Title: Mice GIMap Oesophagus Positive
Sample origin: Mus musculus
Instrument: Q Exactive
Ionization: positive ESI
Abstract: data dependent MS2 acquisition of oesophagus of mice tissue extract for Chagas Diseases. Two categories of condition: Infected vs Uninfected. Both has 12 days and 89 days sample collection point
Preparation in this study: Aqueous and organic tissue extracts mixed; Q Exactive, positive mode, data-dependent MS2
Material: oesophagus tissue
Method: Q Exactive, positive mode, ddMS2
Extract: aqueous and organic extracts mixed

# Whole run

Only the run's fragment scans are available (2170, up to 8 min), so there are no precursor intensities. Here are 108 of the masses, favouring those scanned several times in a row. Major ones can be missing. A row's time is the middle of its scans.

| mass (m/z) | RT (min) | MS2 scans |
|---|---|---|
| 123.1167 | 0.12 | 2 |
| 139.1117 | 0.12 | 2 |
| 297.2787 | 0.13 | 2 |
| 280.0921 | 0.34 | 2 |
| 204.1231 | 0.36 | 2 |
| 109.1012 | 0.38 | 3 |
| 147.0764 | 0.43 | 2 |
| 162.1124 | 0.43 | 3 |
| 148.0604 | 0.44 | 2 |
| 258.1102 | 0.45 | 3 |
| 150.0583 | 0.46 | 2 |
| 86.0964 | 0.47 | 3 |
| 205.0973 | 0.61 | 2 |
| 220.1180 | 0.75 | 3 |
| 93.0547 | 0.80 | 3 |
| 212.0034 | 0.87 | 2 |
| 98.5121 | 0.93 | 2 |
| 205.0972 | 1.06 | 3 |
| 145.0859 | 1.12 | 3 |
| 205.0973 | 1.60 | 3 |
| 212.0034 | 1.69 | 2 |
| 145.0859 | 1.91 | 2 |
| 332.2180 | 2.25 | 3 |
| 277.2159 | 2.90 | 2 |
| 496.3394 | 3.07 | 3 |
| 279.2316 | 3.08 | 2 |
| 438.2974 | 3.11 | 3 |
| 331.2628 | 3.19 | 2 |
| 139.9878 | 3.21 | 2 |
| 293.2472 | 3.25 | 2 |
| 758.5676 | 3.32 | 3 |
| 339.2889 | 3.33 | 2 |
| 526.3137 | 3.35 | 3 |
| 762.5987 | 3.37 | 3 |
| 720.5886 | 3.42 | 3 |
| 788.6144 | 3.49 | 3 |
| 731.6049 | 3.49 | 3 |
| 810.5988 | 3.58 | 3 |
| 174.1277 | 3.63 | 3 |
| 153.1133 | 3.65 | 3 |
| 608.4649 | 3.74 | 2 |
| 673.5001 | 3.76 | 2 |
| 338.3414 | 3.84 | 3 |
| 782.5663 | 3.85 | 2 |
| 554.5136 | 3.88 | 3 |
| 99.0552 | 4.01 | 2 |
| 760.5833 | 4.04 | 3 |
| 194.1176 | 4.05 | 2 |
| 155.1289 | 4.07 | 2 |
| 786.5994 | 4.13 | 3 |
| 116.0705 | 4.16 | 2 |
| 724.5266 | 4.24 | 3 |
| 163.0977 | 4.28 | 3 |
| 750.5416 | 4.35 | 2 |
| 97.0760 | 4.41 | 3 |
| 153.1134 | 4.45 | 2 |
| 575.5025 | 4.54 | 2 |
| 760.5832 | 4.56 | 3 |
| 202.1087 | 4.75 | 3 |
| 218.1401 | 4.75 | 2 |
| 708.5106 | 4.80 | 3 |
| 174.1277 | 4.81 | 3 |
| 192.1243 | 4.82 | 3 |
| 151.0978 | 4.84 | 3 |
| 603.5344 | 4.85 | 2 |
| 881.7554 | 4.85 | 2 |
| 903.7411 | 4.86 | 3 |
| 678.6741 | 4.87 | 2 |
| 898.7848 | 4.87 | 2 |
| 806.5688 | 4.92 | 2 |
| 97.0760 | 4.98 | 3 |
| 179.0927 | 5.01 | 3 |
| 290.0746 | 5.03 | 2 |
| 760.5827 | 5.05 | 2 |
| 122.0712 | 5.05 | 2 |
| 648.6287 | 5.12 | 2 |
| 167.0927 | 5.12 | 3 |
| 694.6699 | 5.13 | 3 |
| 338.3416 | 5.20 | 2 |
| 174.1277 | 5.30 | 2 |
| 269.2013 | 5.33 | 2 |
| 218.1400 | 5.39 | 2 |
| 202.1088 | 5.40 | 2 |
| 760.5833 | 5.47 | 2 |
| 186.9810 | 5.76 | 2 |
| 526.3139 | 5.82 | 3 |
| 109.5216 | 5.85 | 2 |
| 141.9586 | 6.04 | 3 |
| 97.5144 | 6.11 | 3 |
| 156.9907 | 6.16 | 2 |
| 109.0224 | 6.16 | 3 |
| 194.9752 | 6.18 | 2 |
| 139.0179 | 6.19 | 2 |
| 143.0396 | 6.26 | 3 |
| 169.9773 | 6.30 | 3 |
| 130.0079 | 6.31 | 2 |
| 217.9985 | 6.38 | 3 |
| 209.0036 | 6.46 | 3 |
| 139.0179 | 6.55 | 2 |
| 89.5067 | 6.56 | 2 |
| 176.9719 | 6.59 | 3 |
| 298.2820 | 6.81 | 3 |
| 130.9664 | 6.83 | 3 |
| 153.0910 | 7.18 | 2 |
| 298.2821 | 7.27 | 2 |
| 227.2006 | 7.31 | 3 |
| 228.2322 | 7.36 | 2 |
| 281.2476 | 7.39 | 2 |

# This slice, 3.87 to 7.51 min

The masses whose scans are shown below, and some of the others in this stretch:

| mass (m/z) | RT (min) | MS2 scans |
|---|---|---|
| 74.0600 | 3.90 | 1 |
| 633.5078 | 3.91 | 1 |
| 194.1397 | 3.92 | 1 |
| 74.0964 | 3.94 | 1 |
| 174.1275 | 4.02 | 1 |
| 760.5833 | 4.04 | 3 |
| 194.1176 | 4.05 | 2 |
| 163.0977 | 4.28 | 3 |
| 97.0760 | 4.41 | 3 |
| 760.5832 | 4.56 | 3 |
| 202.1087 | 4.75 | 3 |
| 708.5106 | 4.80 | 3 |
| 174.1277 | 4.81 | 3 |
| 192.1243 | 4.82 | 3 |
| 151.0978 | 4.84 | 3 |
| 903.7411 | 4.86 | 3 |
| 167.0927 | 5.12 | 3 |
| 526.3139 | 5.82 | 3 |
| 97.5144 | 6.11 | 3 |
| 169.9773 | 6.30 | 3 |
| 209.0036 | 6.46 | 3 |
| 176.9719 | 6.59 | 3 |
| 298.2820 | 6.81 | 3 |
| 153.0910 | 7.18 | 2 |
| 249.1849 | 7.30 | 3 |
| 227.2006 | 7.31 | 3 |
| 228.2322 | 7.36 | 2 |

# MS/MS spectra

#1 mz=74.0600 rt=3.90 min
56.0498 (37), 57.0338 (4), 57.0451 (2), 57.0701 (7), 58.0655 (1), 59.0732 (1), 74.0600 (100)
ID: Ion C3H8NO+, likely [M+H]+ of C3H7NO; structure open.
Annotated peaks: 56.0498 C3H6N+ (H2O lost); 57.0338 C3H5O+ (NH3 lost); 74.0600 precursor
Chance of each structure for C3H7NO [M+H]+: Aminoacetone, CC(=O)CN: 0.42; Acetone oxime, CC(C)=NO: 0.06; N-Methylacetamide, CNC(C)=O: 0.03; 3-Aminopropanal, NCCC=O: 0.03; none of these: 0.46

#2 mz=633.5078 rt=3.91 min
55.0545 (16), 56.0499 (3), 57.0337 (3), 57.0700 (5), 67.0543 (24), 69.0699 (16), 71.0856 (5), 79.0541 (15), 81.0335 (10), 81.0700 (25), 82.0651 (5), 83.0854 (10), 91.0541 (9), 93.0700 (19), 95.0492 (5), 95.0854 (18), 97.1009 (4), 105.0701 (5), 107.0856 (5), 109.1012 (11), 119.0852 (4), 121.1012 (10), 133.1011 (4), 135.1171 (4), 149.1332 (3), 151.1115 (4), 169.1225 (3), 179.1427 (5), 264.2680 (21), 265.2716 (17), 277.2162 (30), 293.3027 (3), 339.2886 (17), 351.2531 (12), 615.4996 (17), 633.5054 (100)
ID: Ion formula probably C39H69O6+.
Annotated peaks: 55.0545 C4H7+; 57.0337 C3H5O+; 57.0700 C4H9+; 67.0543 C5H7+; 69.0699 C5H9+; 71.0856 C5H11+; 79.0541 C6H7+; 81.0335 C5H5O+; 81.0700 C6H9+; 83.0854 C6H11+; 91.0541 C7H7+; 93.0700 C7H9+; 95.0492 C6H7O+; 95.0854 C7H11+; 97.1009 C7H13+; 105.0701 C8H9+; 107.0856 C8H11+; 109.1012 C8H13+; 119.0852 C9H11+; 121.1012 C9H13+; 133.1011 C10H13+; 135.1171 C10H15+; 149.1332 C11H17+; 151.1115 C10H15O+; 169.1225 C10H17O2+; 179.1427 C12H19O+; 277.2162 C18H29O2+; 339.2886 C21H39O3+; 351.2531 C21H35O4+; 615.4996 C39H67O5+ (H2O lost); 633.5054 precursor

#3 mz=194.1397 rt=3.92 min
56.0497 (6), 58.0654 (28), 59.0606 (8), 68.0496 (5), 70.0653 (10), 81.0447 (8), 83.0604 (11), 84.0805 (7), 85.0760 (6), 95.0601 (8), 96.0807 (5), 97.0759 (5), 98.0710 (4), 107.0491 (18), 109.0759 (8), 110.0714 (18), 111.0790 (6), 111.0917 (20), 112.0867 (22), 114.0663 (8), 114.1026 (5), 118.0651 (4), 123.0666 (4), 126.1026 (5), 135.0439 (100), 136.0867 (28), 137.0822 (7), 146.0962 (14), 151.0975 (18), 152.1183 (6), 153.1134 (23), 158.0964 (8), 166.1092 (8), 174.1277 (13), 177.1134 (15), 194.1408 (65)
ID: Ion formula probably C9H16N5+.
Annotated peaks: 56.0497 C3H6N+; 58.0654 C3H8N+; 59.0606 C2H7N2+; 68.0496 C4H6N+; 70.0653 C4H8N+; 81.0447 C4H5N2+; 83.0604 C4H7N2+; 84.0805 C5H10N+; 85.0760 C4H9N2+; 95.0601 C5H7N2+ (C4H9N3 lost); 96.0807 C6H10N+ (C3H6N4 lost); 97.0759 C5H9N2+ (C4H7N3 lost); 98.0710 C4H8N3+ (C5H8N2 lost); 109.0759 C6H9N2+ (C3H7N3 lost); 110.0714 C5H8N3+ (C4H8N2 lost); 111.0917 C6H11N2+ (C3H5N3 lost); 112.0867 C5H10N3+ (C4H6N2 lost); 114.1026 C5H12N3+ (C4H4N2 lost); 123.0666 C5H7N4+ (C4H9N lost); 126.1026 C6H12N3+ (C3H4N2 lost); 136.0867 C7H10N3+ (C2H6N2 lost); 137.0822 C6H9N4+ (C3H7N lost); 151.0975 C7H11N4+ (C2H5N lost); 152.1183 C8H14N3+ (CH2N2 lost); 153.1134 C7H13N4+ (C2H3N lost); 166.1092 C7H12N5+ (C2H4 lost); 194.1408 precursor

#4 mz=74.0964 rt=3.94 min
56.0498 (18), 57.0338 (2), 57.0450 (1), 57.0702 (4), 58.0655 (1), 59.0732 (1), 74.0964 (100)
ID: Ion formula probably C4H12N+. May be an in-source fragment.

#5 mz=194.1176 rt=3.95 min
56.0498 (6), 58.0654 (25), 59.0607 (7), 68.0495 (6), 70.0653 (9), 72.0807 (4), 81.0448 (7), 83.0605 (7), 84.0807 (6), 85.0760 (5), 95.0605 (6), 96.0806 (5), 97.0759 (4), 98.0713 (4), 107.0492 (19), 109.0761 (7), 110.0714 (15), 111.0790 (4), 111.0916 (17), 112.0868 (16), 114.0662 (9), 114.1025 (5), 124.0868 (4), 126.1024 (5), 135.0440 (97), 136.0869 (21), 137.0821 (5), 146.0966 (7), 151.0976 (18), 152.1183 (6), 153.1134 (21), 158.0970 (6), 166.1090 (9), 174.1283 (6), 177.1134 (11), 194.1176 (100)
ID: Ion C11H16NO2+, likely [M+H]+ of C11H15NO2; structure open.
Annotated peaks: 56.0498 C3H6N+; 58.0654 C3H8N+; 68.0495 C4H6N+; 70.0653 C4H8N+; 84.0807 C5H10N+; 96.0806 C6H10N+ (C5H6O2 lost); 107.0492 C7H7O+ (C4H9NO lost); 135.0440 C8H7O2+ (C3H9N lost); 146.0966 C10H12N+ (CH4O2 lost); 158.0970 C11H12N+ (2 H2O lost); 194.1176 precursor

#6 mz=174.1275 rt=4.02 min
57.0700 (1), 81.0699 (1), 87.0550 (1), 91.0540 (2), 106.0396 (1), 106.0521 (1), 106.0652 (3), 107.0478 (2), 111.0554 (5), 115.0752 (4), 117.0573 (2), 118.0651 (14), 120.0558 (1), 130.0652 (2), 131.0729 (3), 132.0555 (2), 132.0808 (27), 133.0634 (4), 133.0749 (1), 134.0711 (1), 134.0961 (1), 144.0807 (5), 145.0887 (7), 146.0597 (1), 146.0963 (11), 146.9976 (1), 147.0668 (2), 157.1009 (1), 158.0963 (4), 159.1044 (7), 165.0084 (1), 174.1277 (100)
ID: [M+H]+ of C12H15N; best candidate, uncertain: 2,2,4-Trimethyl-1,2-dihydroquinoline, CC1=CC(C)(C)Nc2ccccc21.
Annotated peaks: 91.0540 C7H7+ (C5H9N lost); 106.0652 C7H8N+ (C5H8 lost); 118.0651 C8H8N+ (C4H8 lost); 130.0652 C9H8N+ (C3H8 lost); 131.0729 C9H9N+•; 132.0808 C9H10N+ (C3H6 lost); 144.0807 C10H10N+ (C2H6 lost); 145.0887 C10H11N+•; 146.0963 C10H12N+ (C2H4 lost); 157.1009 C12H13+ (NH3 lost); 158.0963 C11H12N+ (CH4 lost); 159.1044 C11H13N+•; 174.1277 precursor
Chance of each structure for C12H15N [M+H]+: 2,2,4-Trimethyl-1,2-dihydroquinoline, CC1=CC(C)(C)Nc2ccccc21: 0.58; none of these: 0.42

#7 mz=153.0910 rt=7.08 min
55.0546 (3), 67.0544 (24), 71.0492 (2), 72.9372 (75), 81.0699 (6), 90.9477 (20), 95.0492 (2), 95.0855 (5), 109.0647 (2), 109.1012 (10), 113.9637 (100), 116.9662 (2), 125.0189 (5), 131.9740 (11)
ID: Ion formula probably C9H13O2+. Some main peaks are unassigned, so the spectrum may be mixed.

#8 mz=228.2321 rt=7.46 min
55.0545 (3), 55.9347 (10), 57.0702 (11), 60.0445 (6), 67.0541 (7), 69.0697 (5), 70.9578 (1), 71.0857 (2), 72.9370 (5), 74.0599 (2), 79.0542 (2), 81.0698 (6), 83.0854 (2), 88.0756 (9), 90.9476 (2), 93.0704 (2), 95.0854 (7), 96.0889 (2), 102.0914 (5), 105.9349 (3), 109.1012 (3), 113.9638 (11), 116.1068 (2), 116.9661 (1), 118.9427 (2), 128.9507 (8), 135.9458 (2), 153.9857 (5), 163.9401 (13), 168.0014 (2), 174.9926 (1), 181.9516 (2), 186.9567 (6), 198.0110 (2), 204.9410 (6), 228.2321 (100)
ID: Ion formula probably C14H30NO+.

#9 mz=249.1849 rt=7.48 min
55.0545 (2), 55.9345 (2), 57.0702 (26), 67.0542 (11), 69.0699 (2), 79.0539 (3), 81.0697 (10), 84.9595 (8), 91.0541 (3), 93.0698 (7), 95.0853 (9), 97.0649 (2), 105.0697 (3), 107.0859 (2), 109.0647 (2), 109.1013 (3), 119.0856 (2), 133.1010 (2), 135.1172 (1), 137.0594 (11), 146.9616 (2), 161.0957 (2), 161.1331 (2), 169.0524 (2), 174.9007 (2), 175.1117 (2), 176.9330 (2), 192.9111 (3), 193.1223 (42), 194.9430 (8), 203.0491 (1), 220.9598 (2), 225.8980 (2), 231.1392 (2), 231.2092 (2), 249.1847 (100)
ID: [M+H]+ of C16H24O2; best candidate, uncertain: 3',5'-Bis(tert-butyl)-4'-hydroxyacetophenone, CC(=O)c1cc(C(C)(C)C)c(O)c(C(C)(C)C)c1.
Annotated peaks: 57.0702 C4H9+; 67.0542 C5H7+; 69.0699 C5H9+; 79.0539 C6H7+; 81.0697 C6H9+; 91.0541 C7H7+; 93.0698 C7H9+; 95.0853 C7H11+; 105.0697 C8H9+; 107.0859 C8H11+; 109.1013 C8H13+; 119.0856 C9H11+; 133.1010 C10H13+; 137.0594 C8H9O2+; 161.0957 C11H13O+ (C5H12O lost); 193.1223 C12H17O2+ (C4H8 lost); 249.1847 precursor
Chance of each structure for C16H24O2 [M+H]+: 3',5'-Bis(tert-butyl)-4'-hydroxyacetophenone, CC(=O)c1cc(C(C)(C)C)c(O)c(C(C)(C)C)c1: 0.54; 1-(3,5-ditert-butyl-2-hydroxyphenyl)ethanone, CC(=O)c1cc(C(C)(C)C)cc(C(C)(C)C)c1O: 0.04; none of these: 0.42

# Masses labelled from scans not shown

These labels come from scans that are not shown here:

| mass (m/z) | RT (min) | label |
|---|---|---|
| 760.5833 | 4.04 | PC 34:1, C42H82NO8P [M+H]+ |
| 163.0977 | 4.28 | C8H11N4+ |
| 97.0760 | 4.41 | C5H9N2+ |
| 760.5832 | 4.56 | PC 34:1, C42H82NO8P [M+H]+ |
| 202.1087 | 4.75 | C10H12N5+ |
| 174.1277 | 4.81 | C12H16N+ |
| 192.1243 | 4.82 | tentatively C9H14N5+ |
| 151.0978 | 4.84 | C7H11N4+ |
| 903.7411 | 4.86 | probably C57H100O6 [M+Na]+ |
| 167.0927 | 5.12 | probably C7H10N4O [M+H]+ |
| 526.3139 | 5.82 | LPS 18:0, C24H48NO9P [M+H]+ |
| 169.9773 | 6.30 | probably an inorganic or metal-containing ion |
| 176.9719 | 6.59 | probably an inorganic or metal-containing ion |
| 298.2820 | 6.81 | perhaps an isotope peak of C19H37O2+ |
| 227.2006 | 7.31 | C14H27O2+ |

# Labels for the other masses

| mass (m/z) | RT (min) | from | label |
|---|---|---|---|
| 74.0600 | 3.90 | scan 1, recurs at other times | probably C3H7NO [M+H]+ (perhaps background, or a peak's tail) |
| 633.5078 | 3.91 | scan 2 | tentatively C39H69O6+ |
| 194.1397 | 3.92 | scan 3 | tentatively C9H16N5+ |
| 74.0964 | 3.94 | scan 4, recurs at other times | tentatively C4H12N+ (perhaps background, or a peak's tail) |
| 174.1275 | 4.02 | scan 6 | tentatively 2,2,4-Trimethyl-1,2-dihydroquinoline, C12H15N [M+H]+, usually a lab contaminant |
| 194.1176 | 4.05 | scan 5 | probably C11H15NO2 [M+H]+ |
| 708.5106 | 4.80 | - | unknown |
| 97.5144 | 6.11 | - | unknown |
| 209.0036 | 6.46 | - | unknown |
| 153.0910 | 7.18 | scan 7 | tentatively C9H13O2+ (the spectrum may be mixed) |
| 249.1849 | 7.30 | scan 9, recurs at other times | tentatively 3',5'-Bis(tert-butyl)-4'-hydroxyacetophenone, C16H24O2 [M+H]+, usually a lab contaminant (perhaps background, or a peak's tail) |
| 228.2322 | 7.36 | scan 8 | tentatively C14H30NO+ |